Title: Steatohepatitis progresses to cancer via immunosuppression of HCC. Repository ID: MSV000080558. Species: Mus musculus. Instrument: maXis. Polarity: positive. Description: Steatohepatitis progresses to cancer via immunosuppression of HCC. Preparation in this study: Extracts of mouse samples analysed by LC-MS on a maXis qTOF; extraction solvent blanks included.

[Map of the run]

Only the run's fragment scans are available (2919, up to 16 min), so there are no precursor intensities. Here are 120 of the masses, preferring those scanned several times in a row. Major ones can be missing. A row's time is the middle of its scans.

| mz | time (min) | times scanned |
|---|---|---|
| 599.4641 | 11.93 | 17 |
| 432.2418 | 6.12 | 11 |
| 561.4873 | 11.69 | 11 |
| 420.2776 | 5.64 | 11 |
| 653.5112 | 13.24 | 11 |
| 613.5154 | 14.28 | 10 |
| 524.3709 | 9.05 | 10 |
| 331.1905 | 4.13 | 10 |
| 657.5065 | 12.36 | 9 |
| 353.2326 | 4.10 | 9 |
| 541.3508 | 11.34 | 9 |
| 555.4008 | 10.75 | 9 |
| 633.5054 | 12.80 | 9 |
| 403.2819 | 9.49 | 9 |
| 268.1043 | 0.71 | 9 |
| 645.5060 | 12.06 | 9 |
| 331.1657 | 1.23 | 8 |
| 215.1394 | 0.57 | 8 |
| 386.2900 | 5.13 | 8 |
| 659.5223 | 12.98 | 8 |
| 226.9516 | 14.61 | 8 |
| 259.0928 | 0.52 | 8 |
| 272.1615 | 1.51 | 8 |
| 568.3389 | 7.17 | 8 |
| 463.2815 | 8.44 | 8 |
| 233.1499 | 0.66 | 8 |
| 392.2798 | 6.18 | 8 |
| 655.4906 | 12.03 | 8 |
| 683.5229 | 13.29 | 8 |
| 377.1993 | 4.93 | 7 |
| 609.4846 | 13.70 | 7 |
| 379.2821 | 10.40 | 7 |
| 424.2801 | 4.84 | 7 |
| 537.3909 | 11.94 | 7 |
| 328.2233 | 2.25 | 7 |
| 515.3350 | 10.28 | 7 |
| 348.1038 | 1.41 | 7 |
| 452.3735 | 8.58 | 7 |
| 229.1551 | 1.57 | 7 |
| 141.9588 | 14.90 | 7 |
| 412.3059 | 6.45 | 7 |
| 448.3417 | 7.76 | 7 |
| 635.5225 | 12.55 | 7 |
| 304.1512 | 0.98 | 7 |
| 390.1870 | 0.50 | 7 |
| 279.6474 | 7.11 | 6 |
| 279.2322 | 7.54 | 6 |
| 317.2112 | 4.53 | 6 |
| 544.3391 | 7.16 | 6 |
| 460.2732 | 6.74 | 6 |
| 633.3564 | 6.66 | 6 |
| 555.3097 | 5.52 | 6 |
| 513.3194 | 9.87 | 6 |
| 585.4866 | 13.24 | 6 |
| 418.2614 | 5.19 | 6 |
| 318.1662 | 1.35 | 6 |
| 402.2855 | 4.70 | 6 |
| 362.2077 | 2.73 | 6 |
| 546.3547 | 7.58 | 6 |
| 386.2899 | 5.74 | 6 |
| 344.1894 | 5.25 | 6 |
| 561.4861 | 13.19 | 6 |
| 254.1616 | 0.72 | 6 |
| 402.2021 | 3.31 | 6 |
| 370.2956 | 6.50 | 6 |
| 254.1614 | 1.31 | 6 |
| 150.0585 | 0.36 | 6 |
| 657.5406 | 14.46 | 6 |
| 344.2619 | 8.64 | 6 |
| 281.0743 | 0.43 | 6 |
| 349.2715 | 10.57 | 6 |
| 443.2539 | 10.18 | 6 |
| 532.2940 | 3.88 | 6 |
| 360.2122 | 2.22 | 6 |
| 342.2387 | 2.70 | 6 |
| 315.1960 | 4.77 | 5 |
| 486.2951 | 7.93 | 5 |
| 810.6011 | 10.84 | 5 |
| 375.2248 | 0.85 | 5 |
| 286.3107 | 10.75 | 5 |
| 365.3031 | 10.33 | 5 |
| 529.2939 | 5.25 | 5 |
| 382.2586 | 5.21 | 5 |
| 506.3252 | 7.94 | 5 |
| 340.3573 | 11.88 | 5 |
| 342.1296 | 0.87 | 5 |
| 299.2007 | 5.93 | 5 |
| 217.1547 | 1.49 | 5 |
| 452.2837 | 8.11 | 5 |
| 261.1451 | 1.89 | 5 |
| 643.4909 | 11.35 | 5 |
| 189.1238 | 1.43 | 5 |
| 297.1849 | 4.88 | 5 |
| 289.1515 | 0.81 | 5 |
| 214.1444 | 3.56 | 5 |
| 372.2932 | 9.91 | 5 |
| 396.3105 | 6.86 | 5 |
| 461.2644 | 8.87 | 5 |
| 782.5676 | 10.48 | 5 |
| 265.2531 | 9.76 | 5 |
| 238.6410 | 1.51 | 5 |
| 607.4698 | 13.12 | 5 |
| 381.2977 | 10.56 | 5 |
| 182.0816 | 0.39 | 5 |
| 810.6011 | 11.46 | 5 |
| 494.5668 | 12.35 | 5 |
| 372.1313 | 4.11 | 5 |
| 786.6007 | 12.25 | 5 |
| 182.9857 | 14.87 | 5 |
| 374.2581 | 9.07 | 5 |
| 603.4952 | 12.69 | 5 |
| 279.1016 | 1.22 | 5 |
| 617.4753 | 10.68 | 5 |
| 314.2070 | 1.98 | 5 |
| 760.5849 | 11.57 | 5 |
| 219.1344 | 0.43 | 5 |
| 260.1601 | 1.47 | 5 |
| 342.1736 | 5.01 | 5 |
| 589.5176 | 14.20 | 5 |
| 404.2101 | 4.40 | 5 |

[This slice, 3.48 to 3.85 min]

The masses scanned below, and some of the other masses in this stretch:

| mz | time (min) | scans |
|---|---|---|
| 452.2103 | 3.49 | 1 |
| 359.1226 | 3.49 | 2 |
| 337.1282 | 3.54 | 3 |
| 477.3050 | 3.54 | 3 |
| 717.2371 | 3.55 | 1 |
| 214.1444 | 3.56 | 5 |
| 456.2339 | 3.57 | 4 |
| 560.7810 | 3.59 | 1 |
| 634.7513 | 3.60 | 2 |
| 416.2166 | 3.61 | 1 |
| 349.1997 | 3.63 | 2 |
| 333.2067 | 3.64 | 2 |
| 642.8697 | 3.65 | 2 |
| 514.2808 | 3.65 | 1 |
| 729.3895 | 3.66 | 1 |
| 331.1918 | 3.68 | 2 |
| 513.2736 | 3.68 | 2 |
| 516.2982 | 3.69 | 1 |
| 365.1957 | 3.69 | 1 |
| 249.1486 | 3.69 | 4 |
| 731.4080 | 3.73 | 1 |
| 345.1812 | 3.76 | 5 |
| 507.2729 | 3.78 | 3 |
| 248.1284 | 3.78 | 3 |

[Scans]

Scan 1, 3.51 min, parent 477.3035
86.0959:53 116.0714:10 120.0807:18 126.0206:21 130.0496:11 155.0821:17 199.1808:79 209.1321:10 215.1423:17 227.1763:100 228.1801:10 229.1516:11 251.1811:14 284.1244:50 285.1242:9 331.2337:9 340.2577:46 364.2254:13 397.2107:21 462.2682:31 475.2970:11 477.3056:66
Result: C23H42N4NaO5+; most likely C23H42N4O5 as [M+Na]+. No structure assigned. Confidence 0.85. Class: Polypeptides. This ion alone may not settle the call.
Annotated peaks:
  477.3056: C23H42N4NaO5+ (precursor)
  284.1244: C12H18N3O5+
  251.1811: C19H23+
  229.1516: C9H22N2NaO3+
  215.1423: C15H19O+
  209.1321: C16H17+
  199.1808: C11H23N2O+
  130.0496: C5H8NO3+
  120.0807: C8H10N+
  116.0714: C5H10NO2+
  86.0959: C5H12N+

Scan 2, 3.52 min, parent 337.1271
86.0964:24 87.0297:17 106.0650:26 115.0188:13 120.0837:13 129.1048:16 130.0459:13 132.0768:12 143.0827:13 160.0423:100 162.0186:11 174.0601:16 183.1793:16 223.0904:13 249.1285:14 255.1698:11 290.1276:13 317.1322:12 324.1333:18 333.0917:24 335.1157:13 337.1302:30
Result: Fragments with one fitting formula: 106.0650 C7H8N+, 86.0964 C5H12N+. Often a marker: 86.0964 (leucine or isoleucine immonium); isomers are possible. No formula scored well. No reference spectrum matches.

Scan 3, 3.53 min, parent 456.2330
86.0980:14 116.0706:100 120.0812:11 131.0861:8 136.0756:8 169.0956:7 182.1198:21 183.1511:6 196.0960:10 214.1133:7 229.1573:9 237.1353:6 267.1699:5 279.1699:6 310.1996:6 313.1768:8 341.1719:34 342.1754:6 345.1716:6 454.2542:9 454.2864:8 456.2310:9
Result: Fragments with one fitting formula: 131.0861 C10H11+, 120.0812 C8H10N+, 116.0706 C5H10NO2+. No formula scored well. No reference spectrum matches.

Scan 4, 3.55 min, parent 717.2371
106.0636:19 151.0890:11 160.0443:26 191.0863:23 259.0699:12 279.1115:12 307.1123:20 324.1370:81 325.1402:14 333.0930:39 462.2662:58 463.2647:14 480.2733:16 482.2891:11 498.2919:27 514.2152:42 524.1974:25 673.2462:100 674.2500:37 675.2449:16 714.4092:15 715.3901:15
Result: Tentative composition C32H41N6O9S2+. This scan alone may not settle the call. Confidence 0.82.
Annotated peaks:
  673.2462: C31H41N6O7S2+
  191.0863: C15H11+
  151.0890: C5H15N2OS+
Ranked candidates for C32H40N6O9S2 [M+H]+:
  0.27 CC1(C)SC(CN(C(=O)O)C(=O)C(NC(=O)C(NC(=O)C(N)c2ccccc2)C2NC(C(=O)O)C(C)(C)S2)c2ccccc2)NC1C(=O)O
  0.06 CC1(C)SC(C(NC(=O)C(NC(=O)C(NC(=O)C(N)c2ccccc2)C2NC(C(=O)O)C(C)(C)S2)c2ccccc2)C(=O)O)NC1C(=O)O
  0.67 other

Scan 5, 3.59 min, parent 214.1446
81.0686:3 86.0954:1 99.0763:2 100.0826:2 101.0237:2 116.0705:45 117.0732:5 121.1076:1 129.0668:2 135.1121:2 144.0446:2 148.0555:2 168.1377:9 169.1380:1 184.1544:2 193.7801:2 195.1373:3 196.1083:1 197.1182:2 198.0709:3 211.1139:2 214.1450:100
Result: C11H20NO3+; most likely C11H19NO3 as [M+H]+. No structure assigned. This scan alone may not settle the call. Confidence 0.93.
Annotated peaks:
  214.1450: C11H20NO3+ (precursor)
  197.1182: C11H17O3+
  168.1377: C10H18NO+
  116.0705: C5H10NO2+
Ranked candidates for C11H19NO3 [M+H]+:
  0.09 1-(4-methylpentanoyl)pyrrolidine-2-carboxylic acid, CC(C)CCC(=O)N1CCCC1C(=O)O (in silico)
  0.03 1-hexanoylpyrrolidine-2-carboxylic acid, CCCCCC(=O)N1CCCC1C(=O)O
  0.88 other

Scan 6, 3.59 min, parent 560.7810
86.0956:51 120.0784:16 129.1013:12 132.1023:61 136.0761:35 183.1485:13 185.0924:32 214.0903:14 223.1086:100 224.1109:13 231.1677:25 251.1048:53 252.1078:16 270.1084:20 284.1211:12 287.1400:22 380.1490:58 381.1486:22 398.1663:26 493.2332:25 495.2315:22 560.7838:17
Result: Fragments with one fitting formula: 136.0761 C8H10NO+, 132.1023 C6H14NO2+, 86.0956 C5H12N+. Often a marker: 136.0761 (tyrosine immonium), 86.0956 (leucine or isoleucine immonium); isomers are possible. No formula scored well. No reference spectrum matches.

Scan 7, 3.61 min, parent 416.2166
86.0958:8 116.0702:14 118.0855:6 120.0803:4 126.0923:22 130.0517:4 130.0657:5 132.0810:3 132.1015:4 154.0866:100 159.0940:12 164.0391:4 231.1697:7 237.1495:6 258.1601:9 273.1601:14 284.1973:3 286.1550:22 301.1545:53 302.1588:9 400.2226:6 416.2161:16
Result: C22H30N3O5+; most likely C22H29N3O5 as [M+H]+. No structure assigned. Confidence 0.93.
Annotated peaks:
  416.2161: C22H30N3O5+ (precursor)
  301.1545: C17H21N2O3+
  286.1550: C16H20N3O2+
  273.1601: C16H21N2O2+
  258.1601: C15H20N3O+
  237.1495: C14H21O3+
  231.1697: C11H23N2O3+
  154.0866: C8H12NO2+
  130.0657: C9H8N+
  126.0923: C7H12NO+
  118.0855: C5H12NO2+
  116.0702: C5H10NO2+
  86.0958: C5H12N+
Ranked candidates for C22H29N3O5 [M+H]+:
  0.12 CCC(=O)N1CCCC1C(=O)NC(Cc1ccccc1)C(=O)N1CCCC1C(=O)O (in silico)
  0.88 other

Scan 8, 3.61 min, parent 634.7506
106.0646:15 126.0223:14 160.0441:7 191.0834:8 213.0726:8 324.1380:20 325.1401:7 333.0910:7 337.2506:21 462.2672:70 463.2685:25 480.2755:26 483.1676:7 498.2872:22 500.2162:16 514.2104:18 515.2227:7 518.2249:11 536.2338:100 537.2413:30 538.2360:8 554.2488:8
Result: Fragments with one fitting formula: 106.0646 C7H8N+. No formula scored well. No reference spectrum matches.

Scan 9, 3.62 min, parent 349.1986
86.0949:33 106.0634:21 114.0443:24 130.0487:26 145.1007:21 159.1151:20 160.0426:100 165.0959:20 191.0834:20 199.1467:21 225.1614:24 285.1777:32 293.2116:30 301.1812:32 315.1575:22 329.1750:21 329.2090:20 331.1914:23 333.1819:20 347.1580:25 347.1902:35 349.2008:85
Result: Fragments with one fitting formula: 145.1007 C11H13+. No formula scored well. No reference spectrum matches.

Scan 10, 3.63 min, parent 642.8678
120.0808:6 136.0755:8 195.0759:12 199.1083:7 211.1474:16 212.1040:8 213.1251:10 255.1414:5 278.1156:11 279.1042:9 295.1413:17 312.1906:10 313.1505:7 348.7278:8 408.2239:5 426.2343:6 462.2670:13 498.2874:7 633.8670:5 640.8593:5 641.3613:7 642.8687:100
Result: Fragments with one fitting formula: 120.0808 C8H10N+. Often a marker: 120.0808 (phenylalanine immonium); isomers are possible. No formula scored well. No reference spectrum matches.

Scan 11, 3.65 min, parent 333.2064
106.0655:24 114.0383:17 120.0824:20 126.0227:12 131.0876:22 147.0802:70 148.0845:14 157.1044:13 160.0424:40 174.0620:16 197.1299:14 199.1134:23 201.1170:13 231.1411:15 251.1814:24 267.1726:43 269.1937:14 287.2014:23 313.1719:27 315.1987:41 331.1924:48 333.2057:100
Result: Mass differences fit CH2O2 to 287.2014. Fragments with one fitting formula: 106.0655 C7H8N+. No formula scored well. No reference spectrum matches.

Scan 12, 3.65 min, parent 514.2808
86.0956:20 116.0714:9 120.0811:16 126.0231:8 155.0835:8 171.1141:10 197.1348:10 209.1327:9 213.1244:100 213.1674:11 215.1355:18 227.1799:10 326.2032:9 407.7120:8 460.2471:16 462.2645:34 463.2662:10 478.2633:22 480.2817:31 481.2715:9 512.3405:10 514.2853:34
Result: Tentative composition C26H44NO7S+. This scan alone may not settle the call.

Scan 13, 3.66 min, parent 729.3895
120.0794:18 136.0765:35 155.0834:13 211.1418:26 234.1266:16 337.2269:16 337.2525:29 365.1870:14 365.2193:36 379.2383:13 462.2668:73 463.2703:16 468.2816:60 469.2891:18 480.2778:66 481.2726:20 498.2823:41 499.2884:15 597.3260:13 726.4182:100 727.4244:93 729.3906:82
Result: Fragments with one fitting formula: 136.0765 C8H10NO+. Often a marker: 136.0765 (tyrosine immonium); isomers are possible. No formula scored well. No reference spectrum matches.

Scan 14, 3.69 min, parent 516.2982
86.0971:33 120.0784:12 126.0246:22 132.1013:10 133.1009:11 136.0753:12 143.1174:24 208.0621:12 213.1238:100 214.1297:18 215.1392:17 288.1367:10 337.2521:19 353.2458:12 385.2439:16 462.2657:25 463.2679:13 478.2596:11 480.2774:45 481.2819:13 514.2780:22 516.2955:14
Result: Tentative composition C26H46NO7S+.

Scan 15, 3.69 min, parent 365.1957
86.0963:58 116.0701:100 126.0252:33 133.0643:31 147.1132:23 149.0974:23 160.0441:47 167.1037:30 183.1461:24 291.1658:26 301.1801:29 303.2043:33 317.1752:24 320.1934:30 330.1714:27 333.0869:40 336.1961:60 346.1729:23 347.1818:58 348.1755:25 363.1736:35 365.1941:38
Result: Mass differences fit CH2O2 + H2O to 301.1801. Fragments with one fitting formula: 116.0701 C5H10NO2+, 86.0963 C5H12N+. Often a marker: 86.0963 (leucine or isoleucine immonium); isomers are possible. No formula scored well. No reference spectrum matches.

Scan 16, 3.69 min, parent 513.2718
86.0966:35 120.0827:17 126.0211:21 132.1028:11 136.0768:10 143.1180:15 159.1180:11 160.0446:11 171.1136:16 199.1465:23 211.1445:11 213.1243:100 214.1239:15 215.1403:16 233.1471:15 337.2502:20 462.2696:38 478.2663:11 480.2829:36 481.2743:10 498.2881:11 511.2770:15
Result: Fragments with one fitting formula: 132.1028 C6H14NO2+, 86.0966 C5H12N+. Often a marker: 86.0966 (leucine or isoleucine immonium); isomers are possible. No formula scored well. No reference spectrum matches.

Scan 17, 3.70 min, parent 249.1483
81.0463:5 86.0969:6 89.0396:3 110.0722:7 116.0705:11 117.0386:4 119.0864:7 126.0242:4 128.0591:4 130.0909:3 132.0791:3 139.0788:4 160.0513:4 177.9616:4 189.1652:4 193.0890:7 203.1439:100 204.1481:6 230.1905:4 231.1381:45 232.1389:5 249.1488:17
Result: Ion formula C15H21O3+; adduct and structure open. Confidence 1.00.
Annotated peaks:
  249.1488: C15H21O3+ (precursor)
  231.1381: C15H19O2+
  203.1439: C14H19O+
  119.0864: C9H11+

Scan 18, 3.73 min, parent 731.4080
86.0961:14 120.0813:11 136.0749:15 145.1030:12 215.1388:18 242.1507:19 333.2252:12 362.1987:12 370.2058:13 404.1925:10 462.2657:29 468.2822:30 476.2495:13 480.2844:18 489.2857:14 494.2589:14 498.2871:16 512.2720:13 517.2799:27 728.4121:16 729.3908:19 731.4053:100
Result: Fragments with one fitting formula: 120.0813 C8H10N+, 86.0961 C5H12N+. Often a marker: 120.0813 (phenylalanine immonium), 86.0961 (leucine or isoleucine immonium); isomers are possible. No formula scored well. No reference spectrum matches.

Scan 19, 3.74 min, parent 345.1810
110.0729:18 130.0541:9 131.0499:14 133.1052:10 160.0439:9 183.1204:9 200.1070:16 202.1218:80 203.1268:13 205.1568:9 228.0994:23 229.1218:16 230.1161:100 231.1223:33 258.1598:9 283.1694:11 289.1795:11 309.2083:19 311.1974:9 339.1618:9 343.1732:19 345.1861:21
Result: C19H25N2O4+; most likely C19H24N2O4 as [M+H]+. No structure assigned. Confidence 0.90.
Annotated peaks:
  289.1795: C18H25O3+
  230.1161: C14H16NO2+
  229.1218: C15H17O2+
  202.1218: C13H16NO+
  200.1070: C13H14NO+
  131.0499: C9H7O+

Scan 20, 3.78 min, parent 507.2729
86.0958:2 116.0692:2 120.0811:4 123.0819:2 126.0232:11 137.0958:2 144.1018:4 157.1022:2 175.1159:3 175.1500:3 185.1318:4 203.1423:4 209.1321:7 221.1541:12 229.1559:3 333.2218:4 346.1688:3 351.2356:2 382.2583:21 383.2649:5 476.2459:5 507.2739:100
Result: Tentative composition C23H43N2O8S+. Confidence 0.54.
Annotated peaks:
  507.2739: C23H43N2O8S+ (precursor)
  383.2649: C18H39O8+
  382.2583: C21H36NO5+
  346.1688: C16H28NO5S+
  333.2218: C16H33N2O3S+
  229.1559: C11H21N2O3+
  221.1541: C14H21O2+
  203.1423: C14H19O+
  185.1318: C14H17+
  175.1159: C9H19OS+
  157.1022: C12H13+
  144.1018: C7H14NO2+
  137.0958: C9H13O+
  120.0811: C8H10N+
  86.0958: C5H12N+
Ranked candidates for C23H42N2O8S [M+H]+:
  0.19 C[N+](C)(C)CC(CC(=O)[O-])OC(=O)CCCCCCCC=CCCCC(=O)NCCS(=O)(=O)O (in silico)
  0.81 other

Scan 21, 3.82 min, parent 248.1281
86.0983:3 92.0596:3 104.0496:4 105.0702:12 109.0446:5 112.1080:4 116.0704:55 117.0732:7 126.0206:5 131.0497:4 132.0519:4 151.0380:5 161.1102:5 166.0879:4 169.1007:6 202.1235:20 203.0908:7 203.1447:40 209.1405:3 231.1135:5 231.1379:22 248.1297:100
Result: C14H18NO3+; most likely C14H17NO3 as [M+H]+. No structure assigned. Confidence 0.93.
Annotated peaks:
  248.1297: C14H18NO3+ (precursor)
  202.1235: C13H16NO+
  169.1007: C13H13+
  151.0380: C8H7O3+
  131.0497: C9H7O+
  116.0704: C5H10NO2+
  105.0702: C8H9+
  104.0496: C7H6N+

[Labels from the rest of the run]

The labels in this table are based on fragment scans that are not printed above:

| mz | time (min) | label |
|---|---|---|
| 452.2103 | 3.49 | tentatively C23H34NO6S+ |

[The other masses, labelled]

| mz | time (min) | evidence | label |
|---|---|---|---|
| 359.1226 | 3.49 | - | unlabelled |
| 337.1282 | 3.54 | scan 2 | unlabelled |
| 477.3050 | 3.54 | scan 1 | probably C23H42N4O5 [M+Na]+ |
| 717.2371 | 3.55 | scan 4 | tentatively C32H41N6O9S2+ |
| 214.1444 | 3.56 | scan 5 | probably C11H19NO3 [M+H]+ |
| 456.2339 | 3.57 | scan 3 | unlabelled |
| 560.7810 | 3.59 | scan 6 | unlabelled |
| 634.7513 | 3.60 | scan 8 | unlabelled |
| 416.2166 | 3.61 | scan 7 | probably C22H29N3O5 [M+H]+ |
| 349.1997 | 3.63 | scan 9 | unlabelled |
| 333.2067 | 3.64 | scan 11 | unlabelled |
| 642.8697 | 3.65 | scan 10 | unlabelled |
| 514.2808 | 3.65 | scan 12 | tentatively C26H44NO7S+ |
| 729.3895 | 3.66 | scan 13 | unlabelled |
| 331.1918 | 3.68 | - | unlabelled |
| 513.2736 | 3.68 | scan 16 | unlabelled |
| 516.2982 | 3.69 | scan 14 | tentatively C26H46NO7S+ |
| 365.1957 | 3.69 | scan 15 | unlabelled |
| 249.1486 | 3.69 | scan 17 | C15H21O3+ |
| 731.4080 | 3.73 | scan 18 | unlabelled |
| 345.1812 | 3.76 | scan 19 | probably C19H24N2O4 [M+H]+ |
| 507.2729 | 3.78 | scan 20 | tentatively C23H43N2O8S+ |
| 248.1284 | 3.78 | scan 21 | probably C14H17NO3 [M+H]+ |